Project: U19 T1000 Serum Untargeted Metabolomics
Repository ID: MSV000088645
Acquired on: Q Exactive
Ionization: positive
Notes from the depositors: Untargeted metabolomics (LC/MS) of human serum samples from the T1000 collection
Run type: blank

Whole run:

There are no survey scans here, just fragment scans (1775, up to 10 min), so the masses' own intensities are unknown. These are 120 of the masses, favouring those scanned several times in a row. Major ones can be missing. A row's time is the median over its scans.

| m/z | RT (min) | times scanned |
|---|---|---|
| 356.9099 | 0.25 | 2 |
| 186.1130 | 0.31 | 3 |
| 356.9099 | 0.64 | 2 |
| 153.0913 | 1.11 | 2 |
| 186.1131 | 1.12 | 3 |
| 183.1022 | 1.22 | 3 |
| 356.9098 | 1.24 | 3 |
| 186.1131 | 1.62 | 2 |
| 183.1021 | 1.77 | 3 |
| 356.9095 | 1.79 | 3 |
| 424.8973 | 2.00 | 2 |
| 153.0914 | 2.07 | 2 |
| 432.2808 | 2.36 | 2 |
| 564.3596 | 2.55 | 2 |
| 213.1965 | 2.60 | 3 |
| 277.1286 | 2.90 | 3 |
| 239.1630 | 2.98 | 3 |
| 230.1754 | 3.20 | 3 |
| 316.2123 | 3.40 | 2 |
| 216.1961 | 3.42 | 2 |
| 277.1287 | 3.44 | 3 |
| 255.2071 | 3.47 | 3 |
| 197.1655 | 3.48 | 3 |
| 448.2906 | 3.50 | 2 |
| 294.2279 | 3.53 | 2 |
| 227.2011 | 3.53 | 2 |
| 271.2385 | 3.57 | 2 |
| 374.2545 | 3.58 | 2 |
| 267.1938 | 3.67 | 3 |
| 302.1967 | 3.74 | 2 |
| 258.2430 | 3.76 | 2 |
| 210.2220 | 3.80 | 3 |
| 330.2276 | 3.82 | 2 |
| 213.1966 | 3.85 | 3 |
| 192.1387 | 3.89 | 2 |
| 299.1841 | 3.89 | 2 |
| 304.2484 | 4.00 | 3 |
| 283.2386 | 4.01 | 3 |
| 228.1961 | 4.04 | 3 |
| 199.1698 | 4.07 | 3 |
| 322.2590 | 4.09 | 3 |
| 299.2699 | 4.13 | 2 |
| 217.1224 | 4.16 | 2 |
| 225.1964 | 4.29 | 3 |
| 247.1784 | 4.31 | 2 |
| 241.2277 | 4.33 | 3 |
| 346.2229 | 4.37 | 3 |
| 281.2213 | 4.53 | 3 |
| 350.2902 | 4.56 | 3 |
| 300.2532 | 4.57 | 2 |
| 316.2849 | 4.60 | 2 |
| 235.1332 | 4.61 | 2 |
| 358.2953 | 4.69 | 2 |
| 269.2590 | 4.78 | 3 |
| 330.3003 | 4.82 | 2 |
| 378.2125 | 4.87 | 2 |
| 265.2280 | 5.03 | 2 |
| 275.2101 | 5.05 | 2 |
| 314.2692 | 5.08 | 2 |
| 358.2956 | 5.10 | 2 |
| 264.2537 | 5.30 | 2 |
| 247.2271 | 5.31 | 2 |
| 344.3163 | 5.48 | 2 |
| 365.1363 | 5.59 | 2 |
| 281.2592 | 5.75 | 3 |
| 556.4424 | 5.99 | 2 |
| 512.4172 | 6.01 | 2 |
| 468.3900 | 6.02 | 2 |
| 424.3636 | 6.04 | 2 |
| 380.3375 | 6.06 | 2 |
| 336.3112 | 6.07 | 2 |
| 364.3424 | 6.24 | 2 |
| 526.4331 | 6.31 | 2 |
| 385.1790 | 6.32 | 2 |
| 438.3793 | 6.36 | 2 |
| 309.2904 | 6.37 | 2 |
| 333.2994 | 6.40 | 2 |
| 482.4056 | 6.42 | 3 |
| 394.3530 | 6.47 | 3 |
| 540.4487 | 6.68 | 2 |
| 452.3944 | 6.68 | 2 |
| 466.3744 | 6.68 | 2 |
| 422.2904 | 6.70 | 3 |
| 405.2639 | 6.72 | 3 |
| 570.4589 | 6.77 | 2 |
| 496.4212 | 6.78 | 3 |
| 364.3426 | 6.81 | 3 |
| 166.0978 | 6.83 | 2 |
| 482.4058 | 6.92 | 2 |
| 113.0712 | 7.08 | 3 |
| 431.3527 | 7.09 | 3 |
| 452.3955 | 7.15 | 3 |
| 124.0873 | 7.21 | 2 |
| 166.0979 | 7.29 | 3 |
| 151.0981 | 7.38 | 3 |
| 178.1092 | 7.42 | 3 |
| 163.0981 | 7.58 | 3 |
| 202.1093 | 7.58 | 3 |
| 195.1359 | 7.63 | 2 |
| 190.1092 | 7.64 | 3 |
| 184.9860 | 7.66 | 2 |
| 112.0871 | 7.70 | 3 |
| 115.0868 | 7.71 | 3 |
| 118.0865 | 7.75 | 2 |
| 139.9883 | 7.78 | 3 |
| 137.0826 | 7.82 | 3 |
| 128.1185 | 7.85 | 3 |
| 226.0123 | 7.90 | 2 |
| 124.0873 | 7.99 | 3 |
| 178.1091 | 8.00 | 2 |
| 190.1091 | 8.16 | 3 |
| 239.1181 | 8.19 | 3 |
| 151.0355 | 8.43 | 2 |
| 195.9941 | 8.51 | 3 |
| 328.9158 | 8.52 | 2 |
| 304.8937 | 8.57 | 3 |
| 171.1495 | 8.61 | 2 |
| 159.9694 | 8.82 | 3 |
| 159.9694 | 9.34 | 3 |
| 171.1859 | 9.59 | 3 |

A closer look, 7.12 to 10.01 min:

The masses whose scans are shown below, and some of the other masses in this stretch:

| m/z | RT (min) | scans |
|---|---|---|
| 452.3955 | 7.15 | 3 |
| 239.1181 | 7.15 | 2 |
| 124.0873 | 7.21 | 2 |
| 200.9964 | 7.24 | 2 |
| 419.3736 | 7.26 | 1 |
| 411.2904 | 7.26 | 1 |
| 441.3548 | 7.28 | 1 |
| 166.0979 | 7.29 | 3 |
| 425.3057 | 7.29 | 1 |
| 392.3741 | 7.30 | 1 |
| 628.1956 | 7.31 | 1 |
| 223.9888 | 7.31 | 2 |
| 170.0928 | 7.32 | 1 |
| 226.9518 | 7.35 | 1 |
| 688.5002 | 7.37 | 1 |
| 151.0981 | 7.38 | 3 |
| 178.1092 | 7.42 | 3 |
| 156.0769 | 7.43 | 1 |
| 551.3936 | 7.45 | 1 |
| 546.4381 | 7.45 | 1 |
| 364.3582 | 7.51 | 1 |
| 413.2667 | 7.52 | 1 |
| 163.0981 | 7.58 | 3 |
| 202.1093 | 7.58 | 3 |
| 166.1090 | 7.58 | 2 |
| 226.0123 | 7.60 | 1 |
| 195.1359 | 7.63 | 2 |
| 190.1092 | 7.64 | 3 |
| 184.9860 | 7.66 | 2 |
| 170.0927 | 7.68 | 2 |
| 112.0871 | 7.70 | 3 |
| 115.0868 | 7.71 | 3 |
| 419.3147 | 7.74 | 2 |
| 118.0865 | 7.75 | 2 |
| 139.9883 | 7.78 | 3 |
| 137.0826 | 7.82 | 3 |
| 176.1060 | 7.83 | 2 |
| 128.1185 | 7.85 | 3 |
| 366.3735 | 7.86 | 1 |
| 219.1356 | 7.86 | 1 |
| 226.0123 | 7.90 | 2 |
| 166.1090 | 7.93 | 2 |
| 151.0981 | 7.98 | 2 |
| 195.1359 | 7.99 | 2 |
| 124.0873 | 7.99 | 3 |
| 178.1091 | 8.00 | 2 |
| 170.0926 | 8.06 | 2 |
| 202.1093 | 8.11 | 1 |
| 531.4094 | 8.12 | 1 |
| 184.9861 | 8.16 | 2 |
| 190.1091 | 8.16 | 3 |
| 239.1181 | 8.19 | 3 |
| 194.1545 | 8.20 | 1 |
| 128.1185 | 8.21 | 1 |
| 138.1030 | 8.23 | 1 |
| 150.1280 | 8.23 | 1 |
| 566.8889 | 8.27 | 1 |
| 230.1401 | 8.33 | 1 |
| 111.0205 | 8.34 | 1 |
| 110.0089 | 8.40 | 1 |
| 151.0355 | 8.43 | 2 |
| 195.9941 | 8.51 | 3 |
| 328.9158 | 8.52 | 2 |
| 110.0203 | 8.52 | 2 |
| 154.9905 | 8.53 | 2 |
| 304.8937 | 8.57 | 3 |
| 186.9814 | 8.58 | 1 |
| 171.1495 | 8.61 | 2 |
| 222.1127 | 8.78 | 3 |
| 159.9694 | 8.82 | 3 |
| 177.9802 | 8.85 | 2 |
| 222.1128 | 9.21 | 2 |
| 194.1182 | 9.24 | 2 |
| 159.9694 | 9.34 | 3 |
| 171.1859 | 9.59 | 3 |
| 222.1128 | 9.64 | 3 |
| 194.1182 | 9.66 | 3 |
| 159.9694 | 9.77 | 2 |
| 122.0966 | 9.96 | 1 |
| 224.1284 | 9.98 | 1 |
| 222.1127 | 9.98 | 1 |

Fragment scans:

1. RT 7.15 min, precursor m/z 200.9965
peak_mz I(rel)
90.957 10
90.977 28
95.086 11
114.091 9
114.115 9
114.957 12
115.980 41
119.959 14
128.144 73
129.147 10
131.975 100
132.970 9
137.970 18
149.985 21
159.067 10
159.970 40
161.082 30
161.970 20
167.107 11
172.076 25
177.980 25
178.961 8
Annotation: Likely iron adduct ion: FeC5H9N2O3+. Estimated probability 0.57.

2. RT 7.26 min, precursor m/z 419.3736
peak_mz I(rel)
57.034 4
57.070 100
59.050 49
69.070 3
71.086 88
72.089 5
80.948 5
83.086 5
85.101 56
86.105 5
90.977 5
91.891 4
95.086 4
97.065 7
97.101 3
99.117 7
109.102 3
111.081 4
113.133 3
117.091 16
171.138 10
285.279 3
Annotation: [M+H]+ of C24H50O5; a weak lead is CCCCCCCCCCCCOCC(C)OCC(C)OCC(C)OCC(C)O or something close to it. Estimated probability 0.53.
Peak formulas, by exact mass:
57.034: C3H5O+
57.070: C4H9+
59.050: C3H7O+
71.086: C5H11+
83.086: C6H11+
85.101: C6H13+
95.086: C7H11+
97.065: C6H9O+
99.117: C7H15+
111.081: C7H11O+
117.091: C6H13O2+
171.138: C10H19O2+

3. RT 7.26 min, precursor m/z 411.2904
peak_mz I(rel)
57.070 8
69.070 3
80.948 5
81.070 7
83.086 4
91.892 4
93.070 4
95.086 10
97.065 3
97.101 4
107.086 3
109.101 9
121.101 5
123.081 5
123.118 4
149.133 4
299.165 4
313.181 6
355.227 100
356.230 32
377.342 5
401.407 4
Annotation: Ion formula probably C27H39O3+. Estimated probability 0.70.
Peak formulas, by exact mass:
57.070: C4H9+
81.070: C6H9+
83.086: C6H11+
95.086: C7H11+
109.101: C8H13+
121.101: C9H13+
149.133: C11H17+
313.181: C20H25O3+
355.227: C23H31O3+

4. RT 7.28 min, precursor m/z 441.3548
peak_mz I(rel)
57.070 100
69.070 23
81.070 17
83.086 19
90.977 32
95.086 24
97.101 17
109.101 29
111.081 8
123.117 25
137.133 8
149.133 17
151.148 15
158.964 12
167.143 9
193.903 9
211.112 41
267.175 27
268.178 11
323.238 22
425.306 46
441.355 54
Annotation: Elutes with scan 2, and the two masses fit one molecule, C24H50O5, as [M+H]+ there and [M+Na]+ here. [M+Na]+ of C24H50O5; a weak lead is CCCCCCCCCCCCOCC(C)OCC(C)OCC(C)OCC(C)O or something close to it. This ion alone may not settle the call. Estimated probability 0.51.
Peak formulas, by exact mass:
57.070: C4H9+
69.070: C5H9+
81.070: C6H9+
83.086: C6H11+
95.086: C7H11+
97.101: C7H13+
109.101: C8H13+
111.081: C7H11O+
123.117: C9H15+
137.133: C10H17+
149.133: C11H17+
151.148: C11H19+
167.143: C11H19O+
441.355: precursor

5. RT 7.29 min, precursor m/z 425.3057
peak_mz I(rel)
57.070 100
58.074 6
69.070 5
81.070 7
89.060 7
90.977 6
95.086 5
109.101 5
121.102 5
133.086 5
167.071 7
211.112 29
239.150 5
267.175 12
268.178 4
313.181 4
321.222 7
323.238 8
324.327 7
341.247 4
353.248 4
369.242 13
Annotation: Likely formula C28H40O3 ([M+H]+, ion C28H41O3+). Estimated probability 0.81.
Peak formulas, by exact mass:
57.070: C4H9+
69.070: C5H9+
81.070: C6H9+
95.086: C7H11+
109.101: C8H13+
121.102: C9H13+
167.071: C9H11O3+
211.112: C15H15O+
267.175: C19H23O+
313.181: C20H25O3+
321.222: C23H29O+
323.238: C23H31O+
353.248: C24H33O2+
369.242: C24H33O3+

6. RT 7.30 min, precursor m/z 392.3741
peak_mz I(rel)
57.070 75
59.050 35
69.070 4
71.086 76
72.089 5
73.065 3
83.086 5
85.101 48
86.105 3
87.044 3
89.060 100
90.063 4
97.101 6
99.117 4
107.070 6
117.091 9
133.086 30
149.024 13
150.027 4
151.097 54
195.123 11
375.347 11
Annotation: [M+NH4]+ of C22H46O4; a weak lead is 1-[2-[2-(2-butoxyethoxy)ethoxy]ethoxy]dodecane, CCCCCCCCCCCCOCCOCCOCCOCCCC or something close to it. Estimated probability 0.63.
Peak formulas, by exact mass:
57.070: C4H9+
59.050: C3H7O+
69.070: C5H9+
71.086: C5H11+
83.086: C6H11+
85.101: C6H13+
97.101: C7H13+
107.070: C4H11O3+
117.091: C6H13O2+
151.097: C6H15O4+
375.347: C22H47O4+

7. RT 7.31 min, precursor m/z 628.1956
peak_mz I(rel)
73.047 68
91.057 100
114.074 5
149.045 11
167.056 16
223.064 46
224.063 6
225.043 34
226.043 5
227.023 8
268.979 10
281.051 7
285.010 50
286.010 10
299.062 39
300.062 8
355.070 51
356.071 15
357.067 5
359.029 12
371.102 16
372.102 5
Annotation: Reads as siloxane background ion. Estimated probability 0.95.

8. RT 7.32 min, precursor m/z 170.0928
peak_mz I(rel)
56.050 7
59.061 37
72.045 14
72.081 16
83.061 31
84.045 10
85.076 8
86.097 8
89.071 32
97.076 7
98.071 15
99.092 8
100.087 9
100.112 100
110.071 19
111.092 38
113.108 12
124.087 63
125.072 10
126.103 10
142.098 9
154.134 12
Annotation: Likely formula C7H11N3O2 ([M+H]+, ion C7H12N3O2+). Estimated probability 0.77.
Peak formulas, by exact mass:
56.050: C3H6N+
59.061: C2H7N2+
72.045: C3H6NO+
72.081: C4H10N+
83.061: C4H7N2+
84.045: C4H6NO+
85.076: C4H9N2+
86.097: C5H12N+
89.071: C3H9N2O+
97.076: C5H9N2+
98.071: C4H8N3+
99.092: C5H11N2+
100.087: C4H10N3+
110.071: C5H8N3+
111.092: C6H11N2+
124.087: C6H10N3+
125.072: C6H9N2O+
126.103: C6H12N3+
142.098: C6H12N3O+
Chance of each structure:
1-Methyl-L-histidine, Cn1cnc(CC(N)C(=O)O)c1 as [M+H]+ (0.06)
3-methylhistidine, C[n+]1c[nH]cc1CC(N)C(=O)O as [M+H]+ (0.06)
2-(1H-imidazol-5-ylmethylamino)propanoic acid, CC(NCc1cnc[nH]1)C(=O)O as [M+H]+ (0.04)
something else (0.84)

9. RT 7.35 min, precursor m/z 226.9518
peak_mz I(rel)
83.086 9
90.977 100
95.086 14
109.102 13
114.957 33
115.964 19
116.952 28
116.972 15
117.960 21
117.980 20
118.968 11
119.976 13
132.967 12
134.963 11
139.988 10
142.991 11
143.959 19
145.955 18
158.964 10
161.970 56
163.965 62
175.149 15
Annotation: Reads as salt cluster ion. Estimated probability 0.80.

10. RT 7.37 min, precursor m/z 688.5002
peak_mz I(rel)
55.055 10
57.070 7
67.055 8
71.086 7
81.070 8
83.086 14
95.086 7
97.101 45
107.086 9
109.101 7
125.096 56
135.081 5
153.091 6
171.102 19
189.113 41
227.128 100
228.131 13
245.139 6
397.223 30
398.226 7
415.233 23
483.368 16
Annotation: Ion formula probably C37H70NO10+.
Peak formulas, by exact mass:
55.055: C4H7+
57.070: C4H9+
67.055: C5H7+
71.086: C5H11+
81.070: C6H9+
83.086: C6H11+
95.086: C7H11+
97.101: C7H13+
107.086: C8H11+
109.101: C8H13+
125.096: C8H13O+
135.081: C9H11O+
153.091: C9H13O2+
171.102: C9H15O3+
189.113: C9H17O4+
227.128: C12H19O4+
245.139: C12H21O5+
415.233: C21H35O8+
483.368: C28H51O6+

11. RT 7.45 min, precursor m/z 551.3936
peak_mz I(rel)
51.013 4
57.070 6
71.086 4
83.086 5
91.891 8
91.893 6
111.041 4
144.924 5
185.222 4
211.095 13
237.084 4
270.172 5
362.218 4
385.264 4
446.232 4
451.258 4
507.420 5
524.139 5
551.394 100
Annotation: Composition C30H56NaO7+; not identified further. This ion alone may not settle the call.

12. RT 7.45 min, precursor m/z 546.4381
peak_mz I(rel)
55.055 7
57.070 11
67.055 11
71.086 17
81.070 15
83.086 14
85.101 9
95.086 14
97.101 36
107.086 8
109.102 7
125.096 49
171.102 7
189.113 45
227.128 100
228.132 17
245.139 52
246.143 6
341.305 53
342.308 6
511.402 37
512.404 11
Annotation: Likely formula C30H56O7 ([M+NH4]+, ion C30H60NO7+). Estimated probability 0.99.
Peak formulas, by exact mass:
55.055: C4H7+
57.070: C4H9+
67.055: C5H7+
71.086: C5H11+
81.070: C6H9+
83.086: C6H11+
85.101: C6H13+
95.086: C7H11+
97.101: C7H13+
107.086: C8H11+
109.102: C8H13+
125.096: C8H13O+
171.102: C9H15O3+
189.113: C9H17O4+
227.128: C12H19O4+
245.139: C12H21O5+
341.305: C21H41O3+
511.402: C30H55O6+

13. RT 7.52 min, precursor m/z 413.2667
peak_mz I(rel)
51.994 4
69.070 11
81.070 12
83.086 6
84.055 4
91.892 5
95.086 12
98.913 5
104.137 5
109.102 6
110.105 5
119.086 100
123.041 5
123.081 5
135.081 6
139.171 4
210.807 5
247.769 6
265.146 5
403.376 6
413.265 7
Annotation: Ion formula probably C24H38NaO4+. This scan alone may not settle the call. Estimated probability 0.78.
Peak formulas, by exact mass:
69.070: C5H9+
81.070: C6H9+
83.086: C6H11+
95.086: C7H11+
109.102: C8H13+
119.086: C9H11+
123.041: C5H8NaO2+
135.081: C9H11O+
413.265: precursor
Chance of each structure for C24H38O4 [M+Na]+:
Diisooctyl phthalate, CC(C)CCCCCOC(=O)c1ccccc1C(=O)OCCCCCC(C)C (0.19)
Dioctyl Phthalate, CCCCCCCCOC(=O)c1ccccc1C(=O)OCCCCCCCC (0.04)
something else (0.77)

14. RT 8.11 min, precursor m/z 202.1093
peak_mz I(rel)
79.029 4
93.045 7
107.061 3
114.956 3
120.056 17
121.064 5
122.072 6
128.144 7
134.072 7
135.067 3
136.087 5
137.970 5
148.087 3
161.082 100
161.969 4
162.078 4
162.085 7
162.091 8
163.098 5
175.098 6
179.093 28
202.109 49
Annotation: Composition C10H12N5+; not identified further. Estimated probability 0.99.
Peak formulas, by exact mass:
79.029: C4H3N2+
93.045: C5H5N2+
120.056: C6H6N3+
122.072: C6H8N3+
134.072: C7H8N3+
136.087: C7H10N3+
161.082: C8H9N4+
163.098: C8H11N4+
175.098: C9H11N4+
202.109: precursor

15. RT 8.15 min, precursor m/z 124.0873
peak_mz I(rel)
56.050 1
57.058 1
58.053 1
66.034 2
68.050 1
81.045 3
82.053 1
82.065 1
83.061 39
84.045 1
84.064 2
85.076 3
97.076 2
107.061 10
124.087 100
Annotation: Composition C6H10N3+; not identified further. Estimated probability 1.00.
Peak formulas, by exact mass:
66.034: C4H4N+
81.045: C4H5N2+
83.061: C4H7N2+
85.076: C4H9N2+
97.076: C5H9N2+
107.061: C6H7N2+
124.087: precursor

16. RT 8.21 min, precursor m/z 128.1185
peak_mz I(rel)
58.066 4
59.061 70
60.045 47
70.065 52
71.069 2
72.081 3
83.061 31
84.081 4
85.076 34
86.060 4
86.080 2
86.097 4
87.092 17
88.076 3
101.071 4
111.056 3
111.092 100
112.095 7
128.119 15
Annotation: Composition C6H14N3+; not identified further. Estimated probability 1.00.
Peak formulas, by exact mass:
59.061: C2H7N2+
70.065: C4H8N+
83.061: C4H7N2+
85.076: C4H9N2+
87.092: C4H11N2+
111.092: C6H11N2+
128.119: precursor
Chance of each structure for C6H13N3 [M+H]+:
2-(2-methyl-4,5-dihydroimidazol-1-yl)ethanamine, CC1=NCCN1CCN (0.10)
something else (0.90)

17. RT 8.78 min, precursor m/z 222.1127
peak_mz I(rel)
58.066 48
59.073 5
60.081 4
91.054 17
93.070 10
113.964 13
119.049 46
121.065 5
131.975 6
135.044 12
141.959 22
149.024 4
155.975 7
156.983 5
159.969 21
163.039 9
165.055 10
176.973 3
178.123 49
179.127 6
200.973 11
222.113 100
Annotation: Composition C12H16NO3+; not identified further. Estimated probability 1.00.
Peak formulas, by exact mass:
58.066: C3H8N+
60.081: C3H10N+
91.054: C7H7+
93.070: C7H9+
119.049: C8H7O+
121.065: C8H9O+
135.044: C8H7O2+
149.024: C8H5O3+
163.039: C9H7O3+
165.055: C9H9O3+
178.123: C11H16NO+
222.113: precursor

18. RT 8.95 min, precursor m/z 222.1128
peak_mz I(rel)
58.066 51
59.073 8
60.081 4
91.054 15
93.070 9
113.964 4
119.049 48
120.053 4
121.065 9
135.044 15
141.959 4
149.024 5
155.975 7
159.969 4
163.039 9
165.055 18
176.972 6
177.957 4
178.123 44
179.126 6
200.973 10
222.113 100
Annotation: Composition C12H16NO3+; not identified further. Estimated probability 1.00.
Peak formulas, by exact mass:
58.066: C3H8N+
60.081: C3H10N+
91.054: C7H7+
93.070: C7H9+
119.049: C8H7O+
121.065: C8H9O+
135.044: C8H7O2+
149.024: C8H5O3+
163.039: C9H7O3+
165.055: C9H9O3+
178.123: C11H16NO+
222.113: precursor

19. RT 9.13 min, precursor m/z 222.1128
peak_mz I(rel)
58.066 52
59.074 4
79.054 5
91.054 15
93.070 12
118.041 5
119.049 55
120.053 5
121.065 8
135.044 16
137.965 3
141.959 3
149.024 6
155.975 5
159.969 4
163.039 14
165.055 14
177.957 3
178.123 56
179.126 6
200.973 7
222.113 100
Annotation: Composition C12H16NO3+; not identified further. Estimated probability 1.00.
Peak formulas, by exact mass:
58.066: C3H8N+
79.054: C6H7+
91.054: C7H7+
93.070: C7H9+
119.049: C8H7O+
121.065: C8H9O+
135.044: C8H7O2+
149.024: C8H5O3+
163.039: C9H7O3+
165.055: C9H9O3+
178.123: C11H16NO+
222.113: precursor

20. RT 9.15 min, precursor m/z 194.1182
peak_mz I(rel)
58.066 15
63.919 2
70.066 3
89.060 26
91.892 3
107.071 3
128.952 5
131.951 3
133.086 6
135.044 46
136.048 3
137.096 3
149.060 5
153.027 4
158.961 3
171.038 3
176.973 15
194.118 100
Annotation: Composition C11H16NO2+; not identified further. Estimated probability 0.99.
Peak formulas, by exact mass:
58.066: C3H8N+
70.066: C4H8N+
135.044: C8H7O2+
137.096: C9H13O+
149.060: C9H9O2+
194.118: precursor
Chance of each structure:
(3-carboxyphenyl)methyl-trimethylazanium, C[N+](C)(C)Cc1cccc(C(=O)O)c1 as [M]+ (0.22)
(4-carboxyphenyl)methyl-trimethylazanium, C[N+](C)(C)Cc1ccc(C(=O)O)cc1 as [M]+ (0.17)
1,3-Benzodioxolylbutanamine, CCC(N)Cc1ccc2c(c1)OCO2 as [M+H]+ (0.11)
C[N+](C)(C)CC(=O)c1ccc(O)cc1 as [M]+ (in silico) (0.03)
something else (0.47)

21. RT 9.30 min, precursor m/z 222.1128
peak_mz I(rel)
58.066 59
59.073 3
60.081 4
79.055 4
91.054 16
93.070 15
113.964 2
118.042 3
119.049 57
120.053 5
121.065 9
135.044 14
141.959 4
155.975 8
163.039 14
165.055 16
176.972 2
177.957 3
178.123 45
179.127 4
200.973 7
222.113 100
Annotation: Composition C12H16NO3+; not identified further. Estimated probability 1.00.
Peak formulas, by exact mass:
58.066: C3H8N+
60.081: C3H10N+
79.055: C6H7+
91.054: C7H7+
93.070: C7H9+
119.049: C8H7O+
121.065: C8H9O+
135.044: C8H7O2+
163.039: C9H7O3+
165.055: C9H9O3+
178.123: C11H16NO+
222.113: precursor

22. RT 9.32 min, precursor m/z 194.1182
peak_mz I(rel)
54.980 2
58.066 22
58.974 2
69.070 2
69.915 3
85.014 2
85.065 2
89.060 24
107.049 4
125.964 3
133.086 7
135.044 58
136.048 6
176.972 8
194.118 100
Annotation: Composition C11H16NO2+; not identified further. Estimated probability 1.00.
Peak formulas, by exact mass:
58.066: C3H8N+
69.070: C5H9+
107.049: C7H7O+
135.044: C8H7O2+
194.118: precursor
Chance of each structure for C11H16NO2 [M]+:
(4-carboxyphenyl)methyl-trimethylazanium, C[N+](C)(C)Cc1ccc(C(=O)O)cc1 (0.15)
something else (0.85)

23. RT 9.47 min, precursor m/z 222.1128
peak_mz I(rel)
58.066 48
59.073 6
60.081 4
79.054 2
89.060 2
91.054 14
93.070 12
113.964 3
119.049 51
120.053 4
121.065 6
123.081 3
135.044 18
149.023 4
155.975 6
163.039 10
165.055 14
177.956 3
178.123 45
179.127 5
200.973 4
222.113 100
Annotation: Composition C12H16NO3+; not identified further. Estimated probability 1.00.
Peak formulas, by exact mass:
58.066: C3H8N+
60.081: C3H10N+
79.054: C6H7+
91.054: C7H7+
93.070: C7H9+
119.049: C8H7O+
121.065: C8H9O+
135.044: C8H7O2+
149.023: C8H5O3+
163.039: C9H7O3+
165.055: C9H9O3+
178.123: C11H16NO+
222.113: precursor

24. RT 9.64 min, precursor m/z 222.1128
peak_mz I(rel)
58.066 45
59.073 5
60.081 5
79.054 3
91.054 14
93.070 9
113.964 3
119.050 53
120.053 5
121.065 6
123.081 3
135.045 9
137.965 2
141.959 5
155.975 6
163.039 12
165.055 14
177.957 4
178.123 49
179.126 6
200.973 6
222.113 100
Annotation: Composition C12H16NO3+; not identified further. Estimated probability 1.00.
Peak formulas, by exact mass:
58.066: C3H8N+
60.081: C3H10N+
79.054: C6H7+
91.054: C7H7+
93.070: C7H9+
119.050: C8H7O+
121.065: C8H9O+
135.045: C8H7O2+
163.039: C9H7O3+
165.055: C9H9O3+
178.123: C11H16NO+
222.113: precursor

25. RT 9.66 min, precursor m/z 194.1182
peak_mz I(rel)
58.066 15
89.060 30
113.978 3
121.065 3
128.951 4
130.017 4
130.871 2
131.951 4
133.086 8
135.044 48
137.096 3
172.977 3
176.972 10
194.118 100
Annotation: Composition C11H16NO2+; not identified further. Estimated probability 0.99.
Peak formulas, by exact mass:
58.066: C3H8N+
121.065: C8H9O+
135.044: C8H7O2+
137.096: C9H13O+
194.118: precursor
Chance of each structure:
(3-carboxyphenyl)methyl-trimethylazanium, C[N+](C)(C)Cc1cccc(C(=O)O)c1 as [M]+ (0.22)
(4-carboxyphenyl)methyl-trimethylazanium, C[N+](C)(C)Cc1ccc(C(=O)O)cc1 as [M]+ (0.17)
1,3-Benzodioxolylbutanamine, CCC(N)Cc1ccc2c(c1)OCO2 as [M+H]+ (0.11)
C[N+](C)(C)CC(=O)c1ccc(O)cc1 as [M]+ (in silico) (0.03)
something else (0.47)

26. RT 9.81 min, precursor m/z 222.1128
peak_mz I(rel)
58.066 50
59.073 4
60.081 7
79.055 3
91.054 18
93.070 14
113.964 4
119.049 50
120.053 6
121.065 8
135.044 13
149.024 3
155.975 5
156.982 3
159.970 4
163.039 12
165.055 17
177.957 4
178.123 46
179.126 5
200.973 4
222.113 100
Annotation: Composition C12H16NO3+; not identified further. Estimated probability 1.00.
Peak formulas, by exact mass:
58.066: C3H8N+
60.081: C3H10N+
79.055: C6H7+
91.054: C7H7+
93.070: C7H9+
119.049: C8H7O+
121.065: C8H9O+
135.044: C8H7O2+
149.024: C8H5O3+
163.039: C9H7O3+
165.055: C9H9O3+
178.123: C11H16NO+
222.113: precursor

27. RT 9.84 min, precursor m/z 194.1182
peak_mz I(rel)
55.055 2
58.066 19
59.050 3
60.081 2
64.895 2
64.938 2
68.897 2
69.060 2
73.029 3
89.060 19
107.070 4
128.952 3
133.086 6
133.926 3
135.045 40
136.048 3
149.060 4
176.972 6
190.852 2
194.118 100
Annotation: Composition C11H16NO2+; not identified further. Estimated probability 0.99.
Peak formulas, by exact mass:
55.055: C4H7+
58.066: C3H8N+
59.050: C3H7O+
60.081: C3H10N+
73.029: C3H5O2+
135.045: C8H7O2+
149.060: C9H9O2+
194.118: precursor
Chance of each structure:
(3-carboxyphenyl)methyl-trimethylazanium, C[N+](C)(C)Cc1cccc(C(=O)O)c1 as [M]+ (0.22)
(4-carboxyphenyl)methyl-trimethylazanium, C[N+](C)(C)Cc1ccc(C(=O)O)cc1 as [M]+ (0.17)
1,3-Benzodioxolylbutanamine, CCC(N)Cc1ccc2c(c1)OCO2 as [M+H]+ (0.11)
C[N+](C)(C)CC(=O)c1ccc(O)cc1 as [M]+ (in silico) (0.03)
something else (0.47)

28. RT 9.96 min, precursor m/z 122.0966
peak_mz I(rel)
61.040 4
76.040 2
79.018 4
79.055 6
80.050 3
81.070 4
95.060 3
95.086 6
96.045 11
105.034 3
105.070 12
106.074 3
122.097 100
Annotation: Composition C8H12N+; not identified further. Estimated probability 0.99.
Peak formulas, by exact mass:
79.055: C6H7+
80.050: C5H6N+
81.070: C6H9+
95.086: C7H11+
105.070: C8H9+
122.097: precursor

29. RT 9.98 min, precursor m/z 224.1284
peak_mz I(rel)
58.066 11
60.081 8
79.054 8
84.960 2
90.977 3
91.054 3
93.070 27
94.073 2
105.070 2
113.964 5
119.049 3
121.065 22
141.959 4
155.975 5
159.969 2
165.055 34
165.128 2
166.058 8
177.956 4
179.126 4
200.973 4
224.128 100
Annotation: Composition C12H18NO3+; not identified further. Estimated probability 1.00.
Peak formulas, by exact mass:
58.066: C3H8N+
60.081: C3H10N+
79.054: C6H7+
91.054: C7H7+
93.070: C7H9+
105.070: C8H9+
119.049: C8H7O+
121.065: C8H9O+
165.055: C9H9O3+
165.128: C11H17O+
224.128: precursor

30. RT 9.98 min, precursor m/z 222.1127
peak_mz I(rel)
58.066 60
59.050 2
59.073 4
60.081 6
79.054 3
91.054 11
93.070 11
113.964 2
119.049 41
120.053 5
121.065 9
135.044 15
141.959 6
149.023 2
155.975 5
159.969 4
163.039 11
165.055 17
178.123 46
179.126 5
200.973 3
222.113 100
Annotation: Composition C12H16NO3+; not identified further. Estimated probability 1.00.
Peak formulas, by exact mass:
58.066: C3H8N+
60.081: C3H10N+
79.054: C6H7+
91.054: C7H7+
93.070: C7H9+
119.049: C8H7O+
121.065: C8H9O+
135.044: C8H7O2+
163.039: C9H7O3+
165.055: C9H9O3+
178.123: C11H16NO+
222.113: precursor

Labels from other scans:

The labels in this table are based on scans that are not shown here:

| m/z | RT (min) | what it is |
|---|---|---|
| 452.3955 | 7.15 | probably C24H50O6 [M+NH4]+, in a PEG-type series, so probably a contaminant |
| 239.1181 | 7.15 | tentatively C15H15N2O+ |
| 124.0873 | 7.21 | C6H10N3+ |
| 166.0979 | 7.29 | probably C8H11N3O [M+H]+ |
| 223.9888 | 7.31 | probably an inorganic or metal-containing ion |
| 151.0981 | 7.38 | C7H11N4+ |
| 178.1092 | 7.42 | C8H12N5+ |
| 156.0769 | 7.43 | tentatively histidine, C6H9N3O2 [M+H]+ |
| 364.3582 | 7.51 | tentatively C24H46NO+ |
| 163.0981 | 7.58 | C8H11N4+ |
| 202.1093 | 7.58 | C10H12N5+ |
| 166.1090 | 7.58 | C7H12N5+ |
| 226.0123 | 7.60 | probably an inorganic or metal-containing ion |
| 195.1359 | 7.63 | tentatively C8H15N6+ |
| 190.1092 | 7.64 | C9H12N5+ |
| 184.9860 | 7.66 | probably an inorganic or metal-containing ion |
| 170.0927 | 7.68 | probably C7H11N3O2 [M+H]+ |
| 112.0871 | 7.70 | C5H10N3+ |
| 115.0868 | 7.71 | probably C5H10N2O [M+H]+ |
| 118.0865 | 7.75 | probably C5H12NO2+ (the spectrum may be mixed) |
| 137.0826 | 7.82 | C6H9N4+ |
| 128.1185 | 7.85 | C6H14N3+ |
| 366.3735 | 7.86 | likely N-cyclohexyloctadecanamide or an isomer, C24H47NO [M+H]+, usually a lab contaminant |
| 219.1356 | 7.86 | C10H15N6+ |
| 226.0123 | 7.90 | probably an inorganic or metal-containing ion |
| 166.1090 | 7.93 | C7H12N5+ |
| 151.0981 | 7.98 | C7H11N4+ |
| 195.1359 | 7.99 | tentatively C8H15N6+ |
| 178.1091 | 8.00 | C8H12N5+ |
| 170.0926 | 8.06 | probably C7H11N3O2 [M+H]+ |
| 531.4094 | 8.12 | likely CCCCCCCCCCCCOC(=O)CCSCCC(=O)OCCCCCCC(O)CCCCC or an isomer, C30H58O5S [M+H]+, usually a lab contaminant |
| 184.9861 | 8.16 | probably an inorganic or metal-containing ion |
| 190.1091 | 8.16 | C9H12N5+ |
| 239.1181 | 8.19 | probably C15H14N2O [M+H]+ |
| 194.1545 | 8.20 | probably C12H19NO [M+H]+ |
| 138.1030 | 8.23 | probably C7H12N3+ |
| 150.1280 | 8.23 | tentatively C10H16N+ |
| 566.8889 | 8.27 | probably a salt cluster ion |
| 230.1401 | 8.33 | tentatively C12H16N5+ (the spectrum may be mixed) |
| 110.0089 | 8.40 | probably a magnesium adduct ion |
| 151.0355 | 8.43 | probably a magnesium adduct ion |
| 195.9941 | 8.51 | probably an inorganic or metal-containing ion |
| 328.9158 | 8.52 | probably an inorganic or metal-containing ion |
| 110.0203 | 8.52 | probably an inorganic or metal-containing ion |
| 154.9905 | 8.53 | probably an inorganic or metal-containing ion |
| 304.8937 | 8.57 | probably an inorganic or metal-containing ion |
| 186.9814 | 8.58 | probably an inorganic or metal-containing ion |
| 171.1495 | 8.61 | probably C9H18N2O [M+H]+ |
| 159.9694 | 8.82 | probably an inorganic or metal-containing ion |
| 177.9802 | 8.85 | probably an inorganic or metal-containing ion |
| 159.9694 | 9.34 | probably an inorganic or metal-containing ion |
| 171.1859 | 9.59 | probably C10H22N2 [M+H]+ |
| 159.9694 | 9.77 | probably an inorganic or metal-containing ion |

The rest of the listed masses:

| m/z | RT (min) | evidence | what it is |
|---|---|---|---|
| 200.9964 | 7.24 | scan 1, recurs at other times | probably an iron adduct ion (perhaps background, or a peak's tail) |
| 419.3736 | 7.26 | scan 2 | tentatively CCCCCCCCCCCCOCC(C)OCC(C)OCC(C)OCC(C)O or an isomer, C24H50O5 [M+H]+, usually a lab contaminant |
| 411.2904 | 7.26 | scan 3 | tentatively C27H39O3+ |
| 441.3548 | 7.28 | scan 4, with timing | probably [M+Na]+ of the molecule that gives 419.3736 (tentatively CCCCCCCCCCCCOCC(C)OCC(C)OCC(C)OCC(C)O or an isomer), usually a lab contaminant |
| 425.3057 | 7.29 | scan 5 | probably C28H40O3 [M+H]+ |
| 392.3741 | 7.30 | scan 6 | tentatively 1-[2-[2-(2-butoxyethoxy)ethoxy]ethoxy]dodecane or an isomer, C22H46O4 [M+NH4]+, usually a lab contaminant |
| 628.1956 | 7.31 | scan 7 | probably a siloxane background ion |
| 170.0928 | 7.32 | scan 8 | probably C7H11N3O2 [M+H]+ |
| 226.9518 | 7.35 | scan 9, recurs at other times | probably a salt cluster ion (perhaps background, or a peak's tail) |
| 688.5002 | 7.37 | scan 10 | tentatively C37H70NO10+ |
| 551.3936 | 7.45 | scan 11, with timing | probably [M+Na]+ of the molecule that gives 546.4381 (C30H56O7) |
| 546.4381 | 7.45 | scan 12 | probably C30H56O7 [M+NH4]+ |
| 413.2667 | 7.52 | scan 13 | tentatively C24H38NaO4+ |
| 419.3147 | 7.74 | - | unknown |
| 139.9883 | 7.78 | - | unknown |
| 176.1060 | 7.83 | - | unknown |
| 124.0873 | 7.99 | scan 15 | C6H10N3+ |
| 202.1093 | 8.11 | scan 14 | C10H12N5+ |
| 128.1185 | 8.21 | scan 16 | C6H14N3+ |
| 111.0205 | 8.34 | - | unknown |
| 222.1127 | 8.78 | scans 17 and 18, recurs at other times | C12H16NO3+ (perhaps background, or a peak's tail) |
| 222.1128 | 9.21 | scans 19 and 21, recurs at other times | C12H16NO3+ (perhaps background, or a peak's tail) |
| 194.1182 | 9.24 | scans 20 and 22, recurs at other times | C11H16NO2+ (perhaps background, or a peak's tail) |
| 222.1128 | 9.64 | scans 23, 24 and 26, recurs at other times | C12H16NO3+ (perhaps background, or a peak's tail) |
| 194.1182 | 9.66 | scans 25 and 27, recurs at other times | C11H16NO2+ (perhaps background, or a peak's tail) |
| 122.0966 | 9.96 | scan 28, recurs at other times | C8H12N+ (perhaps background, or a peak's tail) |
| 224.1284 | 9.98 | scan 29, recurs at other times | C12H18NO3+ (perhaps background, or a peak's tail) |
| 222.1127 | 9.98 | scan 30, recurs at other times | C12H16NO3+ (perhaps background, or a peak's tail) |

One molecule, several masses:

- At 7.26 min, 2 masses probably come from one molecule, tentatively CCCCCCCCCCCCOCC(C)OCC(C)OCC(C)OCC(C)O or an isomer (C24H50O5), usually a lab contaminant: 419.3736 [M+H]+ and 441.3548 [M+Na]+.
- At 7.45 min, 2 masses probably come from one molecule, C30H56O7: 546.4381 [M+NH4]+ and 551.3936 [M+Na]+.